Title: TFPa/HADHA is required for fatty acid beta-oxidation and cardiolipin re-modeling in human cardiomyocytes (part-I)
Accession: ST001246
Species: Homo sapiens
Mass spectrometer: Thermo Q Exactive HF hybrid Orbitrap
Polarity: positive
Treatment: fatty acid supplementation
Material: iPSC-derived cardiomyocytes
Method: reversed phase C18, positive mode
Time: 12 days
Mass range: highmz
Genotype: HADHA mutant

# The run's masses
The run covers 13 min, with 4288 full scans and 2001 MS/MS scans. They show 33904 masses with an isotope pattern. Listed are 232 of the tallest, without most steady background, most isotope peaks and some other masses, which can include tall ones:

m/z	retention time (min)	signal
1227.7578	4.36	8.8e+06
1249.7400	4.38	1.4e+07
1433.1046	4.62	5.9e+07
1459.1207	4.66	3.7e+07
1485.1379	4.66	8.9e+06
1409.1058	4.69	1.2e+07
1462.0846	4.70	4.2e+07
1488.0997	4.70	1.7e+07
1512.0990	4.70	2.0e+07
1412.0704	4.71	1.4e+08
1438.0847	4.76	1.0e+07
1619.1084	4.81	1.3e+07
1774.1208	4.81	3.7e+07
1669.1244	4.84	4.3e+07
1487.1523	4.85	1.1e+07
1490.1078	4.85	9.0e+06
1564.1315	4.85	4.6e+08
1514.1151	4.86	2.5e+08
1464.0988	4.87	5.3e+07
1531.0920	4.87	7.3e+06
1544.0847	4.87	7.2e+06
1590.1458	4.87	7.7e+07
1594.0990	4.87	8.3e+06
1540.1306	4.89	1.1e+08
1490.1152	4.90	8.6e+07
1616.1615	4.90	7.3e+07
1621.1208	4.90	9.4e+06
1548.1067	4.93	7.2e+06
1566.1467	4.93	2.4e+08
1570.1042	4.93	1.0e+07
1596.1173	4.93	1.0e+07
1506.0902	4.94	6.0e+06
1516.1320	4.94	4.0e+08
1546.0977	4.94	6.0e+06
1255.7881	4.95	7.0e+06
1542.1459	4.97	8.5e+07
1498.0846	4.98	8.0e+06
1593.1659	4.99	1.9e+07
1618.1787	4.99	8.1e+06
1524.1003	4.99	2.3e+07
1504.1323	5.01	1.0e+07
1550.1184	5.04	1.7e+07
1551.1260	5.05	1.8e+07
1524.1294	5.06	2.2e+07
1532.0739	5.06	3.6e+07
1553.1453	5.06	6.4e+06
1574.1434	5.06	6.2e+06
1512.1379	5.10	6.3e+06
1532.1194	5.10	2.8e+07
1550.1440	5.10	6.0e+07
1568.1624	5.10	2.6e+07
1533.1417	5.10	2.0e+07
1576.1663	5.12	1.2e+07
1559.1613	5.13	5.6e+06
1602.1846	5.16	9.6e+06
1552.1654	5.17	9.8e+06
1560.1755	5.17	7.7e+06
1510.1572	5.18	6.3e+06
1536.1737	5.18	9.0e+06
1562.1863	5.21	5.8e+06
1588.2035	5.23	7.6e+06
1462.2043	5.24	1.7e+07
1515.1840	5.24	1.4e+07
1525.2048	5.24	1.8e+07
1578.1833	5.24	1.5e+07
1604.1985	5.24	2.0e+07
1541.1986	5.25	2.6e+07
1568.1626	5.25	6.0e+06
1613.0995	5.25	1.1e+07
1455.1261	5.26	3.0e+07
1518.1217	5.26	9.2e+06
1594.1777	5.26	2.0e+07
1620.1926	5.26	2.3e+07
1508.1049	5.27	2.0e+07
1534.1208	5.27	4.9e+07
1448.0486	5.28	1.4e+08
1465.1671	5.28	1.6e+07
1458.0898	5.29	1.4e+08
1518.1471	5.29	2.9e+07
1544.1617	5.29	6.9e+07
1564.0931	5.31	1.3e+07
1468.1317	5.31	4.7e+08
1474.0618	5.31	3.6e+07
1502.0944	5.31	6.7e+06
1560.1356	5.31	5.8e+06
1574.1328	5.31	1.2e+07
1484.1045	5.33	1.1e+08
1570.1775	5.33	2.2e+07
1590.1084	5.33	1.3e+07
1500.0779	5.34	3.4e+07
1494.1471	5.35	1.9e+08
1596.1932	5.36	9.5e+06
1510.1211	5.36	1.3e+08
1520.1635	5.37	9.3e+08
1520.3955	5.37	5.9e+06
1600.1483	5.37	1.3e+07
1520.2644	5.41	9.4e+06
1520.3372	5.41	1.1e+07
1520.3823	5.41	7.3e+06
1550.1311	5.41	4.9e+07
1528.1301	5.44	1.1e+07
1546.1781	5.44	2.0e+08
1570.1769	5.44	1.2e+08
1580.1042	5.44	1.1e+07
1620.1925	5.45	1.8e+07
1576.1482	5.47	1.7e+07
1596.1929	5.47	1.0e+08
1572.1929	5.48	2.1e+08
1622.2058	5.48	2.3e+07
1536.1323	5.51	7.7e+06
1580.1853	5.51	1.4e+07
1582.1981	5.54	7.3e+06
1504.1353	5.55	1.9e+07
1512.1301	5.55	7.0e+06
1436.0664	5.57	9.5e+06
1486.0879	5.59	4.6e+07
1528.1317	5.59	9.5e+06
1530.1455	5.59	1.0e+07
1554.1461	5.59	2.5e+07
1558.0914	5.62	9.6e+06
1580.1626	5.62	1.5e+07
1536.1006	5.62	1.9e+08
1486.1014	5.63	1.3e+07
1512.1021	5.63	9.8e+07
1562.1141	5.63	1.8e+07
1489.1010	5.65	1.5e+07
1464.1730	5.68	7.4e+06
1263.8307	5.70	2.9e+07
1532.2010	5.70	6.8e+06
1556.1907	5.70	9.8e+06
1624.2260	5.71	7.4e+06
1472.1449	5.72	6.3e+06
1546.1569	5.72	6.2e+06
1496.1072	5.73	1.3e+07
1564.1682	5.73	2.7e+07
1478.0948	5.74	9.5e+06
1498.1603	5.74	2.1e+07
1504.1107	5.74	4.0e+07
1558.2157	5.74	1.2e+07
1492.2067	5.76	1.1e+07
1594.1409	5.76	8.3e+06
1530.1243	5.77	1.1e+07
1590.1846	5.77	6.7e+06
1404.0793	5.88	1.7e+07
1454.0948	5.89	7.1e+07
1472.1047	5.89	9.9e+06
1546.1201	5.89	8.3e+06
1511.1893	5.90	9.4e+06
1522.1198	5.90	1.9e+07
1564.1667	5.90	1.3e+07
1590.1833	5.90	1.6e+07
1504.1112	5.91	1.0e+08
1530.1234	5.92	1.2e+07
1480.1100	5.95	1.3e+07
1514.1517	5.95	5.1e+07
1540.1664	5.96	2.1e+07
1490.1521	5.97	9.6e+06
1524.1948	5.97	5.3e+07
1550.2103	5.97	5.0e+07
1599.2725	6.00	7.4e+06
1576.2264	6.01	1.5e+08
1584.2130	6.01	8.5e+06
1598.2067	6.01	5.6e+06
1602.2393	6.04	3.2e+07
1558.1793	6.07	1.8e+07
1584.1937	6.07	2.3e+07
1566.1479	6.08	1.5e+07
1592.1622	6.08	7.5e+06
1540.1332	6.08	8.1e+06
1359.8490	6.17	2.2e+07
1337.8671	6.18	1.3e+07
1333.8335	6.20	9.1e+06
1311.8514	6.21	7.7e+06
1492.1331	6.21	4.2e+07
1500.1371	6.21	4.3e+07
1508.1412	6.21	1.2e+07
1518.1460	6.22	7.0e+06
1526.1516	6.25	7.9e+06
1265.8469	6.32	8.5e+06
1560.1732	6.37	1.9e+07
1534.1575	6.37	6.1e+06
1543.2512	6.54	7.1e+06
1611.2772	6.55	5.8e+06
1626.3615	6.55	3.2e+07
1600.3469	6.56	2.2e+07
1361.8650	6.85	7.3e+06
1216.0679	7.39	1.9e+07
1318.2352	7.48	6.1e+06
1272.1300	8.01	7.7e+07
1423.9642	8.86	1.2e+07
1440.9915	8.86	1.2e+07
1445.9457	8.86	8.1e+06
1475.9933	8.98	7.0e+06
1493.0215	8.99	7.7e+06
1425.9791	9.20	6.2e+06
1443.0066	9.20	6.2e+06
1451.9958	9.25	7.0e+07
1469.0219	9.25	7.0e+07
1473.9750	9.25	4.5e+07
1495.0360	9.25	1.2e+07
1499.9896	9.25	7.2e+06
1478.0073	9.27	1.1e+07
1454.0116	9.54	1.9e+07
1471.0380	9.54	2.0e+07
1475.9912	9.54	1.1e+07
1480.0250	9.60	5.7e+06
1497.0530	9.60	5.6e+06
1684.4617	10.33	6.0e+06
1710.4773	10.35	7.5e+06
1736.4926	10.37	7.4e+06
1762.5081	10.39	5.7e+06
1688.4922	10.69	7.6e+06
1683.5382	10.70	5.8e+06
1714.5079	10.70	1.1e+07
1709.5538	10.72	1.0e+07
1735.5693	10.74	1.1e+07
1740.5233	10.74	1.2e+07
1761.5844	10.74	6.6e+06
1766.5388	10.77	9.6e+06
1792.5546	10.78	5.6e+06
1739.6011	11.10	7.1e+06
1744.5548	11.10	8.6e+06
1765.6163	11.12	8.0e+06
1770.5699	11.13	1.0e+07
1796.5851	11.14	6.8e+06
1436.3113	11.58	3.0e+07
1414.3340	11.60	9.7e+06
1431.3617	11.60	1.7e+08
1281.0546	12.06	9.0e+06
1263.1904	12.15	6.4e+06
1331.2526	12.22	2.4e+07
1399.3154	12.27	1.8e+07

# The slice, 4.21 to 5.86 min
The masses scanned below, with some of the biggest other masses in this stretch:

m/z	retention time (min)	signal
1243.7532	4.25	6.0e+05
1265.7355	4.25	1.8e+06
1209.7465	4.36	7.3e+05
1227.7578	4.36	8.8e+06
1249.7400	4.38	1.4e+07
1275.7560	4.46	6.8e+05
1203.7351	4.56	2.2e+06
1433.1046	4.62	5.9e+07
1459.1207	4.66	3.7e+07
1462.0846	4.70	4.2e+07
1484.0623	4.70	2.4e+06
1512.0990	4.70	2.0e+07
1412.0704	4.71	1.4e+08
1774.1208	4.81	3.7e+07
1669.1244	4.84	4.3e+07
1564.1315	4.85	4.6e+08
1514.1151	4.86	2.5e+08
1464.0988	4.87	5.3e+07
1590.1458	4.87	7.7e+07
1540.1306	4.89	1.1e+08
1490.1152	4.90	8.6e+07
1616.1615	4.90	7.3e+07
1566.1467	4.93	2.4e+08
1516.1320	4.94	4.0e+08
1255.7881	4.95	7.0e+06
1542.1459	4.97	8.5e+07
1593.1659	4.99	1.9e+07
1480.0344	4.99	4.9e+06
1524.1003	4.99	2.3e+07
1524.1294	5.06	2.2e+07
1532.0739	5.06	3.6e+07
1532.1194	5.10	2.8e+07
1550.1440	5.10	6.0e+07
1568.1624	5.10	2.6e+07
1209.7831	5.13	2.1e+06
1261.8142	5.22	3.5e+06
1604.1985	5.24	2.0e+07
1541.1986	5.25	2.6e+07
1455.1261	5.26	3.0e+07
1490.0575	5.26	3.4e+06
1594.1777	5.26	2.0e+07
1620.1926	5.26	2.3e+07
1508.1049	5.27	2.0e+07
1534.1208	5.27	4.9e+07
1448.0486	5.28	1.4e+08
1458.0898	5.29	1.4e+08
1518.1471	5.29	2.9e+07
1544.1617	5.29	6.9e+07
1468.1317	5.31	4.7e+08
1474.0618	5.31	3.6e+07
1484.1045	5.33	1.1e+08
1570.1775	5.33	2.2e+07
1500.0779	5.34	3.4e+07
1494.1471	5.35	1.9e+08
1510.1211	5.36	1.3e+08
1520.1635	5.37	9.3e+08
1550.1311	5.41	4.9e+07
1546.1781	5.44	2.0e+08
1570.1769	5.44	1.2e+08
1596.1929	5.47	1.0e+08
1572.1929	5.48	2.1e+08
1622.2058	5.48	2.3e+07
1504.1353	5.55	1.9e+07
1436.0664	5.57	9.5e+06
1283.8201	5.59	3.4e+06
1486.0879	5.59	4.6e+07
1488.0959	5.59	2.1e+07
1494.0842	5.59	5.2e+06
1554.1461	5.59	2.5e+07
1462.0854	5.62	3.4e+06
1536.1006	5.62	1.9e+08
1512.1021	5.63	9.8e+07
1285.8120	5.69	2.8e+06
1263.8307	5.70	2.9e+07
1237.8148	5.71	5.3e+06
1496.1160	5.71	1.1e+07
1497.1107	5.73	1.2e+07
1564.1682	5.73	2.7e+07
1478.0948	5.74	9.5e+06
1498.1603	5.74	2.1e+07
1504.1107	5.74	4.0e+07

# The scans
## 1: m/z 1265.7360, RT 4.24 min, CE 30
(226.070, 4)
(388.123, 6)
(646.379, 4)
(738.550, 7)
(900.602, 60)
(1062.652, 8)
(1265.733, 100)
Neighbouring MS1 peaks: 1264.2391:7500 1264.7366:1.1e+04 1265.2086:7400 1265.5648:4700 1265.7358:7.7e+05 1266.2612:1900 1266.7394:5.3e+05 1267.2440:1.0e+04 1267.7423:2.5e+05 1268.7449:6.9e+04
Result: Losses from the precursor: C8H13NO5 to 1062.652. Fragments: 388.123 C16H22NO10+, 226.070 C10H12NO5+. Tentative composition C60H110N2NaO24+.

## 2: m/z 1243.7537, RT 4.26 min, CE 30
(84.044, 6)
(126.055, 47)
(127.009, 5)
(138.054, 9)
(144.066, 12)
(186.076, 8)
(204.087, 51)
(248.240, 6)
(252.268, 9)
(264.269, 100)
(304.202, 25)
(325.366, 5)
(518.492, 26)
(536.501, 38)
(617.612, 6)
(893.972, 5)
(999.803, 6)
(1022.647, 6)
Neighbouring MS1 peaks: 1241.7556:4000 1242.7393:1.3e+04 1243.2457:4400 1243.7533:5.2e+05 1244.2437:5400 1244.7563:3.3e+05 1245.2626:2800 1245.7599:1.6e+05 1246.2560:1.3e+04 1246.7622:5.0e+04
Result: Fragments: 264.269 C18H34N+, 204.087 C8H14NO5+. Tentative composition C60H111N2O24+.

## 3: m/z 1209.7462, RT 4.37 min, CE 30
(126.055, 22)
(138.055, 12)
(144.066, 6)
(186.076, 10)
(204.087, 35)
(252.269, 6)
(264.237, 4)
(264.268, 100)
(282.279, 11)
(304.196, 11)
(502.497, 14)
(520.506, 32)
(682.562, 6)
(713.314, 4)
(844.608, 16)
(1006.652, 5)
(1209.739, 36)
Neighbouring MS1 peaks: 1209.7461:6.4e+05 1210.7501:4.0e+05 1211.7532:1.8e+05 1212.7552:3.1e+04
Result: Assigned product ions: 502.497 C34H64NO+, 264.268 C18H34N+, 204.087 C8H14NO5+, 126.055 C6H8NO2+. Tentatively GA1 d18:1/16:0, CCCCCCCCCCCCCC=CC(O)C(COC1OC(CO)C(OC2OC(CO)C(OC3OC(CO)C(O)C(OC4OC(CO)C(O)C(O)C4O)C3NC(C)=O)C(O)C2O)C(O)C1O)NC(=O)CCCCCCCCCCCCCCC or a related isomer (C60H110N2O23, [M+H-H2O]+).

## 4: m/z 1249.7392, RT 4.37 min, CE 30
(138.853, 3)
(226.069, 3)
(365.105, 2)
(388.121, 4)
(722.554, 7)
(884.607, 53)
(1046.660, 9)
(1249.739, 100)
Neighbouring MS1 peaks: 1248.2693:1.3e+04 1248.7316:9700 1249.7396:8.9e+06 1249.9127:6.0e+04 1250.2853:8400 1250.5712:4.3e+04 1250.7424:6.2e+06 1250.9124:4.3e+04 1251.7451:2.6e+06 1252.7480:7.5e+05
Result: Losses from the precursor: C8H13NO5 to 1046.660. Fragment formulas: 388.121 C14H23NNaO10+, 226.069 C8H13NNaO5+. Tentatively CCCCCCCCCCCCCC=CC(O)C(COC1OC(CO)C(OC2OC(CO)C(OC3OC(CO)C(O)C(O)C3NC(C)=O)C(OC3OC(CO)C(O)C(O)C3O)C2O)C(O)C1O)NC(=O)CCCCCCCCCCCCCCC or a related isomer (C60H110N2O23, [M+Na]+).

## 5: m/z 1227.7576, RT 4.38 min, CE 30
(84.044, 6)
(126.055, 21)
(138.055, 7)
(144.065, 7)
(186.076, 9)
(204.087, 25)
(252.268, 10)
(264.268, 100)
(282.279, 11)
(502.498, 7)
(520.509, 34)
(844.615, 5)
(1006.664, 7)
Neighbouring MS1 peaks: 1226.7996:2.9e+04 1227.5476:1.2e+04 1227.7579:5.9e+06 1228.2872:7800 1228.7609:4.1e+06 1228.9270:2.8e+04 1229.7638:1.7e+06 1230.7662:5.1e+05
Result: Comes out with scan 3, and together they fit one molecule, C60H110N2O23, as [M+H-H2O]+ there and [M+H]+ here. That would make the ion C60H111N2O23+.
Chance of each structure for C60H110N2O23 [M+H]+: Gb4Cer d18:1/16:0, CCCCCCCCCCCCCC=CC(O)C(COC1OC(CO)C(OC2OC(CO)C(OC3OC(CO)C(O)C(OC4OC(CO)C(O)C(O)C4NC(C)=O)C3O)C(O)C2O)C(O)C1O)NC(=O)CCCCCCCCCCCCCCC: 0.22; iGb4Cer d18:1/16:0, CCCCCCCCCCCCCC=CC(O)C(COC1OC(CO)C(OC2OC(CO)C(O)C(OC3OC(CO)C(O)C(OC4OC(CO)C(O)C(O)C4NC(C)=O)C3O)C2O)C(O)C1O)NC(=O)CCCCCCCCCCCCCCC: 0.04; CCCCCCCCCCCCCC=CC(O)C(COC1OC(CO)C(OC2OC(CO)C(OC3OC(CO)C(O)C(O)C3NC(C)=O)C(OC3OC(CO)C(O)C(O)C3O)C2O)C(O)C1O)NC(=O)CCCCCCCCCCCCCCC: 0.04; CCCCCCCCCCCCCC=CC(O)C(COC1OC(CO)C(OC2OC(COC3OC(CO)C(O)C(O)C3NC(C)=O)C(O)C(OC3OC(CO)C(O)C(O)C3O)C2O)C(O)C1O)NC(=O)CCCCCCCCCCCCCCC: 0.04; not listed: 0.66

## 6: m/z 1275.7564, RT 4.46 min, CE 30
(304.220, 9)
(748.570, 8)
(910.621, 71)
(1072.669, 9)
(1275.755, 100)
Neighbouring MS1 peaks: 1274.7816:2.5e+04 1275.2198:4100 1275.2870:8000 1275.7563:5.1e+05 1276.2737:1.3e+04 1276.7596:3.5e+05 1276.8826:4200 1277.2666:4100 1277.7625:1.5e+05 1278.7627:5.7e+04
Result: Ion C62H112N2NaO23+, likely [M+Na]+ of C62H112N2O23; structure open.
Chance of each structure for C62H112N2O23 [M+Na]+: Gb4Cer d18:1/18:1, CCCCCCC=CCCCCCCCCCC(=O)NC(COC1OC(CO)C(OC2OC(CO)C(OC3OC(CO)C(O)C(OC4OC(CO)C(O)C(O)C4NC(C)=O)C3O)C(O)C2O)C(O)C1O)C(O)C=CCCCCCCCCCCCCC: 0.08; iGb4Cer d18:1/18:1, CCCCCCCCC=CCCCCCCCC(=O)NC(COC1OC(CO)C(OC2OC(CO)C(O)C(OC3OC(CO)C(O)C(OC4OC(CO)C(O)C(O)C4NC(C)=O)C3O)C2O)C(O)C1O)C(O)C=CCCCCCCCCCCCCC: 0.08; not listed: 0.84

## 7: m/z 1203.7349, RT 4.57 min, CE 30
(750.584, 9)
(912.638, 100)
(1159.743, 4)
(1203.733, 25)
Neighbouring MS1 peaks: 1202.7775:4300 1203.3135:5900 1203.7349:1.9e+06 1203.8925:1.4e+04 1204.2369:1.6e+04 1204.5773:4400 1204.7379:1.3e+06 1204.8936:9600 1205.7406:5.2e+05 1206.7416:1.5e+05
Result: Ion C59H108N2NaO21+, likely [M+Na]+ of C59H108N2O21; structure open.

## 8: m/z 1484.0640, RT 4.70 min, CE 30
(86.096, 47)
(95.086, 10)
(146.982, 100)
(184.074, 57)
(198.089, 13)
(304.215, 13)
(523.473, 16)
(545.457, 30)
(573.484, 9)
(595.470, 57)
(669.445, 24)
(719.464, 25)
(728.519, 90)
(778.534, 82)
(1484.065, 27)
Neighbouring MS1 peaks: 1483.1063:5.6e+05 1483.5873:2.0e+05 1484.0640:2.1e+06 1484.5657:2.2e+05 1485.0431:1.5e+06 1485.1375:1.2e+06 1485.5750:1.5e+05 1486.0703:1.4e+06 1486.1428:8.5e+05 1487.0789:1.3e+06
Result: Low-mass fragments fit 95.086 C7H11+, 86.096 C5H12N+. No formula scored well. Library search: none.

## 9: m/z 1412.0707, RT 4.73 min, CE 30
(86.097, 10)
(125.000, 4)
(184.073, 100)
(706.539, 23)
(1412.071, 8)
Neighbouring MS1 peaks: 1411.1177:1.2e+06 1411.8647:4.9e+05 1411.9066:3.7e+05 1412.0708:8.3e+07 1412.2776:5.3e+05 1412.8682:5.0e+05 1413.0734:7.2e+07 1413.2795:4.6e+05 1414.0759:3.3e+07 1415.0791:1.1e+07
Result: Assigned ions: 184.073 C5H15NO4P+, 125.000 C2H6O4P+, 86.097 C5H12N+. Tentative composition C76H153N2O16P2+.

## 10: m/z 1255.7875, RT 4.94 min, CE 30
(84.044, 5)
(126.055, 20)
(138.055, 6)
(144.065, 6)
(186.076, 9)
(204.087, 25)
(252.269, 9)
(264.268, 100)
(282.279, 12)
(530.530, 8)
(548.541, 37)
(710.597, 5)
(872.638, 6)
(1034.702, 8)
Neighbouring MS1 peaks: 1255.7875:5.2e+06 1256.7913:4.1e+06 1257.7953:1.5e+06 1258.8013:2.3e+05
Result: Assigned product ions: 264.268 C18H34N+, 204.087 C8H14NO5+, 126.055 C6H8NO2+. Tentatively GA1 d18:1/18:0, CCCCCCCCCCCCCC=CC(O)C(COC1OC(CO)C(OC2OC(CO)C(OC3OC(CO)C(O)C(OC4OC(CO)C(O)C(O)C4O)C3NC(C)=O)C(O)C2O)C(O)C1O)NC(=O)CCCCCCCCCCCCCCCCC or a related isomer (C62H114N2O23, [M+H]+). Likely class: Sphingolipids.

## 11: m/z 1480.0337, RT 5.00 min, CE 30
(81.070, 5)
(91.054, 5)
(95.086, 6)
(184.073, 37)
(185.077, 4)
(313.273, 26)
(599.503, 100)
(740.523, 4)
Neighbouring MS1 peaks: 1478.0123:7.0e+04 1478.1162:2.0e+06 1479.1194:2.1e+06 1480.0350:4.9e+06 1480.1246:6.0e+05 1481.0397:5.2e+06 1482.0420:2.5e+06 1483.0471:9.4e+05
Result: Low-mass fragments fit 95.086 C7H11+, 91.054 C7H7+. No formula scored well. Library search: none.

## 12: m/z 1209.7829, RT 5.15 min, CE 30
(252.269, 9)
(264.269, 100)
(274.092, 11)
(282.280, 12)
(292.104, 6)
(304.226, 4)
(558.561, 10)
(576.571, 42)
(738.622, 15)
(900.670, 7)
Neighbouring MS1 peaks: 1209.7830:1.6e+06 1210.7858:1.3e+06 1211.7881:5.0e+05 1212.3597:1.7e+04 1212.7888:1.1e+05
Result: Peaks explained: 738.622 C44H84NO7+, 282.280 C18H36NO+, 264.269 C18H34N+. Tentatively GM3 d18:1/20:0, CCCCCCCCCCCCCC=CC(O)C(COC1OC(CO)C(OC2OC(CO)C(O)C(OC3(C(=O)O)CC(O)C(NC(C)=O)C(C(O)C(O)CO)O3)C2O)C(O)C1O)NC(=O)CCCCCCCCCCCCCCCCCCC or a related isomer (C61H112N2O21, [M+H]+).
Chance of each structure for C61H112N2O21 [M+H]+: GM3 d18:1/20:0, CCCCCCCCCCCCCC=CC(O)C(COC1OC(CO)C(OC2OC(CO)C(O)C(OC3(C(=O)O)CC(O)C(NC(C)=O)C(C(O)C(O)CO)O3)C2O)C(O)C1O)NC(=O)CCCCCCCCCCCCCCCCCCC: 0.39; not listed: 0.61

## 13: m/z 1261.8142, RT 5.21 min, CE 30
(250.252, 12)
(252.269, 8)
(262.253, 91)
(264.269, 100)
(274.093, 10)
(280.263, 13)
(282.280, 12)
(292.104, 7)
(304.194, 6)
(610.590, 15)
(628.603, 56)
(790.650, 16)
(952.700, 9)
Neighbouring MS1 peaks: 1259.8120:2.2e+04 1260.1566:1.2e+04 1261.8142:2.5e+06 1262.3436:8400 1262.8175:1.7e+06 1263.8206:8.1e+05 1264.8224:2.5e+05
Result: Fragments: 264.269 C18H34N+, 262.253 C18H32N+. Tentatively CCCCCCCCCC=CC(O)C(COC1OC(CO)C(OC2OC(CO)C(O)C(OC3(C(=O)O)CC(O)C(NC(C)=O)C(C(O)C(O)CO)O3)C2O)C(O)C1O)NC(=O)CCCCCCCCCCCC=CCC=CCCCCCCCCCCC or a related isomer (C65H116N2O21, [M+H]+). Likely class: Sphingolipids.

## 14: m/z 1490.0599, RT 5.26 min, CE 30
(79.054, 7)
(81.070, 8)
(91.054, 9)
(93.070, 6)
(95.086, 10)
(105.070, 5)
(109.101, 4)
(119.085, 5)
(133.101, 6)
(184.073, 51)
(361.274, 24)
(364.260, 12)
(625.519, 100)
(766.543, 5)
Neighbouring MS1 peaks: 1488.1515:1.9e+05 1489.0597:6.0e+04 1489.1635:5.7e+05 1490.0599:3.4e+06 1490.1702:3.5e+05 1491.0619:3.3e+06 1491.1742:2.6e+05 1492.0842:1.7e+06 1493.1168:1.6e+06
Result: Low-mass fragments fit 95.086 C7H11+, 93.070 C7H9+, 91.054 C7H7+, 81.070 C6H9+, 79.054 C6H7+. No formula scored well. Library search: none.

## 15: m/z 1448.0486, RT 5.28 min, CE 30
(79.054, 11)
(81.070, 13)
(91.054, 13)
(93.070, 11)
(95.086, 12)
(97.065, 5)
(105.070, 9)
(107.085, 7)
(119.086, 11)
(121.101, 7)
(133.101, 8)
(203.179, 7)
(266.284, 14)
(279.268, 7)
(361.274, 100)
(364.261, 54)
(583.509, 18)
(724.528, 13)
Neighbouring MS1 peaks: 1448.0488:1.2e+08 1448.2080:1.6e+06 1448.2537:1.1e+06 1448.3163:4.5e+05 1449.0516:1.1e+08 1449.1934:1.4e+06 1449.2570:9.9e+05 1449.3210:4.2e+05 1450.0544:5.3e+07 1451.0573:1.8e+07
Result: Low-mass fragments fit 119.086 C9H11+, 95.086 C7H11+, 91.054 C7H7+, 81.070 C6H9+, 79.054 C6H7+. No formula scored well. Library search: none.

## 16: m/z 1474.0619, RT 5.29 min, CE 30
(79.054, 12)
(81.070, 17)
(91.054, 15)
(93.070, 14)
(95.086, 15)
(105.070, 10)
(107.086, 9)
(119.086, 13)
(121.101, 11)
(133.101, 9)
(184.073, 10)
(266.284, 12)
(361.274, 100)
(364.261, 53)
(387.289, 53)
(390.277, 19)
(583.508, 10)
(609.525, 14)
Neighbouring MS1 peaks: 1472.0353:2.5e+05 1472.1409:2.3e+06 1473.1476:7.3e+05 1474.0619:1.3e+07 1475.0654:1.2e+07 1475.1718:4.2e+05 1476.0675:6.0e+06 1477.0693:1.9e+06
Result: Low-mass fragments fit 119.086 C9H11+, 95.086 C7H11+, 93.070 C7H9+, 91.054 C7H7+, 81.070 C6H9+. No formula scored well. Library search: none.

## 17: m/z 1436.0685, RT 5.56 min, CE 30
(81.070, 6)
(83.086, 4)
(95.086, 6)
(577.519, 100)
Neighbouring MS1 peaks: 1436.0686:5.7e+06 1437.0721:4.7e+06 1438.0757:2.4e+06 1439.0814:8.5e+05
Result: Low-mass fragments fit 95.086 C7H11+, 81.070 C6H9+. No formula scored well. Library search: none.

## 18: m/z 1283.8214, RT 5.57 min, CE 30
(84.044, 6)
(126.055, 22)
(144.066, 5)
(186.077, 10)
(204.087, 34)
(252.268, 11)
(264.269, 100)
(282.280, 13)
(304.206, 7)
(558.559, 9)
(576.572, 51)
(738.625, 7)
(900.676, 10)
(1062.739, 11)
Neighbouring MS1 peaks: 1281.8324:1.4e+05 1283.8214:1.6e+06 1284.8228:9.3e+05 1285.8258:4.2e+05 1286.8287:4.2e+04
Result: Fragments: 264.269 C18H34N+, 204.087 C8H14NO5+, 126.055 C6H8NO2+. Tentatively GA1 d18:1/20:0, CCCCCCCCCCCCCC=CC(O)C(COC1OC(CO)C(OC2OC(CO)C(OC3OC(CO)C(O)C(OC4OC(CO)C(O)C(O)C4O)C3NC(C)=O)C(O)C2O)C(O)C1O)NC(=O)CCCCCCCCCCCCCCCCCCC or a related isomer (C64H118N2O23, [M+H]+).

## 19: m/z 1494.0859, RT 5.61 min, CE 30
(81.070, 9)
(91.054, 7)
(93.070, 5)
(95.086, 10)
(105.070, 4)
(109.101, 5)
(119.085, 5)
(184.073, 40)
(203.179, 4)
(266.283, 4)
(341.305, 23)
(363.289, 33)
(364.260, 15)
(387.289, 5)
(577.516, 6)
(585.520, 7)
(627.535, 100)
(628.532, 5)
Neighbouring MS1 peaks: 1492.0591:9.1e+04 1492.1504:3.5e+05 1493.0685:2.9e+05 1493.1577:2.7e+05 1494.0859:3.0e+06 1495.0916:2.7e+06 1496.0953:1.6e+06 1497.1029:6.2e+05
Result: Low-mass fragments fit 109.101 C8H13+, 95.086 C7H11+, 91.054 C7H7+, 81.070 C6H9+. No formula scored well. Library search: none.

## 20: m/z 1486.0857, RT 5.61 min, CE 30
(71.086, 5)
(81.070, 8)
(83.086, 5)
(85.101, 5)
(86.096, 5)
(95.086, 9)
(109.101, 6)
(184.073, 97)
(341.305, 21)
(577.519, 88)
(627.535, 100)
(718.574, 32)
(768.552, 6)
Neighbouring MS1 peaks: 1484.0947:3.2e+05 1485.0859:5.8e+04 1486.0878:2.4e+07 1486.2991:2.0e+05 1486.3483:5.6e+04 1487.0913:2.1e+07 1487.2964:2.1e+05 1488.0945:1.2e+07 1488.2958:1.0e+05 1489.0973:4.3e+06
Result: Low-mass fragments fit 109.101 C8H13+, 95.086 C7H11+, 83.086 C6H11+, 81.070 C6H9+, 71.086 C5H11+. No formula scored well. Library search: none.

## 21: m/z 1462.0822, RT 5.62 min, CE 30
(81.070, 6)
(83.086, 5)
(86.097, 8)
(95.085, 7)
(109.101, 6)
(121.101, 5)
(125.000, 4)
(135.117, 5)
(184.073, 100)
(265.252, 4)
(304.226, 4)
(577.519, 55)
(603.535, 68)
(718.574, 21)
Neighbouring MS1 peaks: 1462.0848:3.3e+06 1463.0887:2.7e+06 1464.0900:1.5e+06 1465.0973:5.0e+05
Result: Low-mass fragments fit 109.101 C8H13+, 95.085 C7H11+, 86.097 C5H12N+, 83.086 C6H11+, 81.070 C6H9+. No formula scored well. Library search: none.

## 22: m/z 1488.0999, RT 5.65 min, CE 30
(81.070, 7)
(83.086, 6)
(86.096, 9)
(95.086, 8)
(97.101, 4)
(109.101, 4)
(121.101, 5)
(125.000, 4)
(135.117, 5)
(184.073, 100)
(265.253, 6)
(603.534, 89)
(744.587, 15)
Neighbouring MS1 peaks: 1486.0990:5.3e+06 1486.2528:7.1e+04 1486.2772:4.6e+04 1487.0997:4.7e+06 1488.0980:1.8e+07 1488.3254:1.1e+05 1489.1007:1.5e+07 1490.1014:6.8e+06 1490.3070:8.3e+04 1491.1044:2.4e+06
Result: Low-mass fragments fit 95.086 C7H11+, 86.096 C5H12N+, 83.086 C6H11+, 81.070 C6H9+. No formula scored well. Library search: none.

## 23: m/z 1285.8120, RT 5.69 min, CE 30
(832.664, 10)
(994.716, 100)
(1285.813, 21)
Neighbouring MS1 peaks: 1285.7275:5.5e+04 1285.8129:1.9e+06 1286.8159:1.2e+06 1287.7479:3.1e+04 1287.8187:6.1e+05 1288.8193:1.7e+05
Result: Ion C65H118N2NaO21+, likely [M+Na]+ of C65H118N2O21; structure open.
Chance of each structure for C65H118N2O21 [M+Na]+: GM3 d18:1/24:1, CCCCCCCCC=CCCCCCCCCCCCCCC(=O)NC(COC1OC(CO)C(OC2OC(CO)C(O)C(OC3(C(=O)O)CC(O)C(NC(C)=O)C(C(O)C(O)CO)O3)C2O)C(O)C1O)C(O)C=CCCCCCCCCCCCCC: 0.19; CCCCCC=CC=CCCCCCCCCCCCCC(=O)NC(COC1OC(CO)C(OC2OC(CO)C(O)C(OC3(C(=O)O)CC(O)C(NC(C)=O)C(C(O)C(O)CO)O3)C2O)C(O)C1O)C(O)CCCCCCCCCCCCCCCCC: 0.06; CCCCCCC=CCCCCCCCCCC(=O)NC(COC1OC(CO)C(OC2OC(CO)C(O)C(OC3(C(=O)O)CC(O)C(NC(C)=O)C(C(O)C(O)CO)O3)C2O)C(O)C1O)C(O)C=CCCCCCCCCCCCCCCCCCCC: 0.05; not listed: 0.70

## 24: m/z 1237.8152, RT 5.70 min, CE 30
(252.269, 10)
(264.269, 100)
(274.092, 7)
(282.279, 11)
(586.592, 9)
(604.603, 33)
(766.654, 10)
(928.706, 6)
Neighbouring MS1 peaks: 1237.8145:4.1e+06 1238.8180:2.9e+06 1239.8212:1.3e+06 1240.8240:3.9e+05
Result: Fragment formulas: 766.654 C46H88NO7+, 282.279 C18H36NO+, 264.269 C18H34N+, 252.269 C17H34N+. Ion C63H117N2O21+, likely [M+H]+ of C63H116N2O21; structure open. Likely class: Sphingolipids.
Chance of each structure for C63H116N2O21 [M+H]+: GM3 d18:1/22:0, CCCCCCCCCCCCCC=CC(O)C(COC1OC(CO)C(OC2OC(CO)C(O)C(OC3(C(=O)O)CC(O)C(NC(C)=O)C(C(O)C(O)CO)O3)C2O)C(O)C1O)NC(=O)CCCCCCCCCCCCCCCCCCCCC: 0.45; not listed: 0.55

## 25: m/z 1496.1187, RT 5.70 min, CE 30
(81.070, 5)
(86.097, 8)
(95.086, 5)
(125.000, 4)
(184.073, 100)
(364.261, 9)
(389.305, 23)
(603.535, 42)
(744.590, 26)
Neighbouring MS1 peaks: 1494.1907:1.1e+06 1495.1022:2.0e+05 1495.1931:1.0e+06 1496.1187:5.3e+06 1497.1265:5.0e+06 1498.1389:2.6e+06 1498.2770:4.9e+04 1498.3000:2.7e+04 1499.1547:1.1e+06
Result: Low-mass fragments fit 95.086 C7H11+, 86.097 C5H12N+, 81.070 C6H9+. No formula scored well. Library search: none.

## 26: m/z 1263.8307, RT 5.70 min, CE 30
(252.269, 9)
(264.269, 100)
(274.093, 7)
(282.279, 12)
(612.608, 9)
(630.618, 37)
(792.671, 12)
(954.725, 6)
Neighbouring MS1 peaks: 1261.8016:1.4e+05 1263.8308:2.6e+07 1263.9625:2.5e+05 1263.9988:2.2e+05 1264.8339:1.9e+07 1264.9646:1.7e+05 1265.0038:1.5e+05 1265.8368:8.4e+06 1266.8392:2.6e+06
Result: Elutes with scan 23, and the two masses fit one molecule, C65H118N2O21, as [M+Na]+ there and [M+H]+ here. Assigned product ions: 792.671 C48H90NO7+, 282.279 C18H36NO+, 264.269 C18H34N+, 252.269 C17H34N+. Tentatively GM3 d18:1/24:1, CCCCCCCCC=CCCCCCCCCCCCCCC(=O)NC(COC1OC(CO)C(OC2OC(CO)C(O)C(OC3(C(=O)O)CC(O)C(NC(C)=O)C(C(O)C(O)CO)O3)C2O)C(O)C1O)C(O)C=CCCCCCCCCCCCCC or a related isomer (C65H118N2O21, [M+H]+).

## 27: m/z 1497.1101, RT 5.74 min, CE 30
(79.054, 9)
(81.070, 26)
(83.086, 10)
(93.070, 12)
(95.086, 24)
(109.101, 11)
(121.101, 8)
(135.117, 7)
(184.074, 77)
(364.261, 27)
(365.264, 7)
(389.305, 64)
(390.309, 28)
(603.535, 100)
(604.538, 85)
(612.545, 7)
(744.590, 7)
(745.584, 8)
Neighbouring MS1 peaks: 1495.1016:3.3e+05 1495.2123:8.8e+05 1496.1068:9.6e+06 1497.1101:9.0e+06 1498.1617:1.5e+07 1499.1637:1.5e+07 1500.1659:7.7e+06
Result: Low-mass fragments fit 109.101 C8H13+, 95.086 C7H11+, 93.070 C7H9+, 83.086 C6H11+, 81.070 C6H9+. No formula scored well. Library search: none.

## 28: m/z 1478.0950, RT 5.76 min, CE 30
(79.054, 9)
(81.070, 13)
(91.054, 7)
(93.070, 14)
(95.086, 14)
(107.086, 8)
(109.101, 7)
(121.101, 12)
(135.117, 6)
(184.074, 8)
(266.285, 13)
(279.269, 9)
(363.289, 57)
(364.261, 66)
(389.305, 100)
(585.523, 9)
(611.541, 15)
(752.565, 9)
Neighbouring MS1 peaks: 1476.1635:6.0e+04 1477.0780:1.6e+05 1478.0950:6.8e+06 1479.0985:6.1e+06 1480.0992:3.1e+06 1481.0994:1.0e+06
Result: Low-mass fragments fit 121.101 C9H13+, 95.086 C7H11+, 93.070 C7H9+, 81.070 C6H9+, 79.054 C6H7+. No formula scored well. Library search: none.

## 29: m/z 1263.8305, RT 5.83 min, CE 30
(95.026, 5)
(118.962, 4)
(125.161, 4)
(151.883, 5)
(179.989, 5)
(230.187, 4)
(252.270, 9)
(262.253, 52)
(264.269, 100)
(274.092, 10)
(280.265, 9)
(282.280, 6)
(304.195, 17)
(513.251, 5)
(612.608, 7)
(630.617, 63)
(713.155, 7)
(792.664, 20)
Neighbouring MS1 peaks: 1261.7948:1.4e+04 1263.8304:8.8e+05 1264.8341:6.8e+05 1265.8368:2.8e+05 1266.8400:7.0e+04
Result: Appears at about the same time as scan 23, and the two masses fit one molecule, C65H118N2O21, as [M+Na]+ there and [M+H]+ here. That would make the ion C65H119N2O21+.
Chance of each structure for C65H118N2O21 [M+H]+: GM3 d18:1/24:1, CCCCCCCCC=CCCCCCCCCCCCCCC(=O)NC(COC1OC(CO)C(OC2OC(CO)C(O)C(OC3(C(=O)O)CC(O)C(NC(C)=O)C(C(O)C(O)CO)O3)C2O)C(O)C1O)C(O)C=CCCCCCCCCCCCCC: 0.52; not listed: 0.48

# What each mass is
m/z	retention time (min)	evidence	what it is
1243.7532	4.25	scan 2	tentatively C60H111N2O24+
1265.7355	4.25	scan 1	tentatively C60H110N2NaO24+
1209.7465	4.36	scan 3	tentatively GA1 d18:1/16:0 or an isomer, C60H110N2O23 [M+H-H2O]+
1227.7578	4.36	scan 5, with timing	probably [M+H]+ of the molecule that gives 1209.7465 (tentatively GA1 d18:1/16:0 or an isomer)
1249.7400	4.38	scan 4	tentatively CCCCCCCCCCCCCC=CC(O)C(COC1OC(CO)C(OC2OC(CO)C(OC3OC(CO)C(O)C(O)C3NC(C)=O)C(OC3OC(CO)C(O)C(O)C3O)C2O)C(O)C1O)NC(=O)CCCCCCCCCCCCCCC or an isomer, C60H110N2O23 [M+Na]+
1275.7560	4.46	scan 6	probably C62H112N2O23 [M+Na]+
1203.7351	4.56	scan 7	probably C59H108N2O21 [M+Na]+
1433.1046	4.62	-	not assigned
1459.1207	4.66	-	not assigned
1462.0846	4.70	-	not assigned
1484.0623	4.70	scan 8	not assigned
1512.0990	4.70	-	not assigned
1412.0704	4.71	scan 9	tentatively C76H153N2O16P2+
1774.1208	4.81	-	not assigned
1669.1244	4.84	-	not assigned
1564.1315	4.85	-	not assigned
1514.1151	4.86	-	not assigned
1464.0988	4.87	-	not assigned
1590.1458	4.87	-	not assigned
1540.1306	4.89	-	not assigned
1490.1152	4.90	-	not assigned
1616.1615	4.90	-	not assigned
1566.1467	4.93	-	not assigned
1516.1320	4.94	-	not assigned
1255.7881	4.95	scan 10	tentatively GA1 d18:1/18:0 or an isomer, C62H114N2O23 [M+H]+
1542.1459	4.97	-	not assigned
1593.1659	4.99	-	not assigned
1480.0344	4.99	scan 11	not assigned
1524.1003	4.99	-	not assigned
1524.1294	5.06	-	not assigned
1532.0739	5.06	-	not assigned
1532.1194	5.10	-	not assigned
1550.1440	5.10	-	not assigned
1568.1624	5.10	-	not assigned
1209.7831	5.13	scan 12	tentatively GM3 d18:1/20:0 or an isomer, C61H112N2O21 [M+H]+
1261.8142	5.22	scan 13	tentatively CCCCCCCCCC=CC(O)C(COC1OC(CO)C(OC2OC(CO)C(O)C(OC3(C(=O)O)CC(O)C(NC(C)=O)C(C(O)C(O)CO)O3)C2O)C(O)C1O)NC(=O)CCCCCCCCCCCC=CCC=CCCCCCCCCCCC or an isomer, C65H116N2O21 [M+H]+
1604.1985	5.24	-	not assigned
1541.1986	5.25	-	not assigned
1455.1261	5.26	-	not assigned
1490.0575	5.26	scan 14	not assigned
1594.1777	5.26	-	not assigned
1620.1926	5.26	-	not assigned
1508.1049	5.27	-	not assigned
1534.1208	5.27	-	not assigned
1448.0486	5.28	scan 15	not assigned
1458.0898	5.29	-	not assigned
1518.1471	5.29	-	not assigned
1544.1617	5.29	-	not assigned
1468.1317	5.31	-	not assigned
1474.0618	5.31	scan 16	not assigned
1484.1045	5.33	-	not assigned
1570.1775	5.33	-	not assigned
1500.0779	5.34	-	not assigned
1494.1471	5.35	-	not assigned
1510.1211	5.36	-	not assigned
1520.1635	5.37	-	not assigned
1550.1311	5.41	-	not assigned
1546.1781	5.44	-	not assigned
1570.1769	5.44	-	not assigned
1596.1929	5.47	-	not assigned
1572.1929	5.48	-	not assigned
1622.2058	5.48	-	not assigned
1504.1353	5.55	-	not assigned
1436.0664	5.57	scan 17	not assigned
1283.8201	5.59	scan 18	tentatively GA1 d18:1/20:0 or an isomer, C64H118N2O23 [M+H]+
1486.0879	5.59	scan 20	not assigned
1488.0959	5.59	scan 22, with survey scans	probably an isotope peak of 1486.0879
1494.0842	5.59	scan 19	not assigned
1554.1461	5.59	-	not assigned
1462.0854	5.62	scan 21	not assigned
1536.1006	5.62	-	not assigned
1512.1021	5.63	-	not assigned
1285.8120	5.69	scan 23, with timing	probably [M+Na]+ of the molecule that gives 1263.8307 (tentatively GM3 d18:1/24:1 or an isomer)
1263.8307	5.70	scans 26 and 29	tentatively GM3 d18:1/24:1 or an isomer, C65H118N2O21 [M+H]+
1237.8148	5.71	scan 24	probably C63H116N2O21 [M+H]+
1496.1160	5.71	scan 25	not assigned
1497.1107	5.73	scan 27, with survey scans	probably an isotope peak of 1496.1072
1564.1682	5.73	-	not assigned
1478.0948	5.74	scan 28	not assigned
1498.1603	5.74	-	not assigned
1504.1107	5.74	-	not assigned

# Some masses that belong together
- At 4.36 min, 2 masses probably come from one molecule, tentatively GA1 d18:1/16:0 or an isomer (C60H110N2O23): 1209.7465 [M+H-H2O]+ and 1227.7578 [M+H]+.
- At 5.70 min, 2 masses probably come from one molecule, tentatively GM3 d18:1/24:1 or an isomer (C65H118N2O21): 1263.8307 [M+H]+ and 1285.8120 [M+Na]+.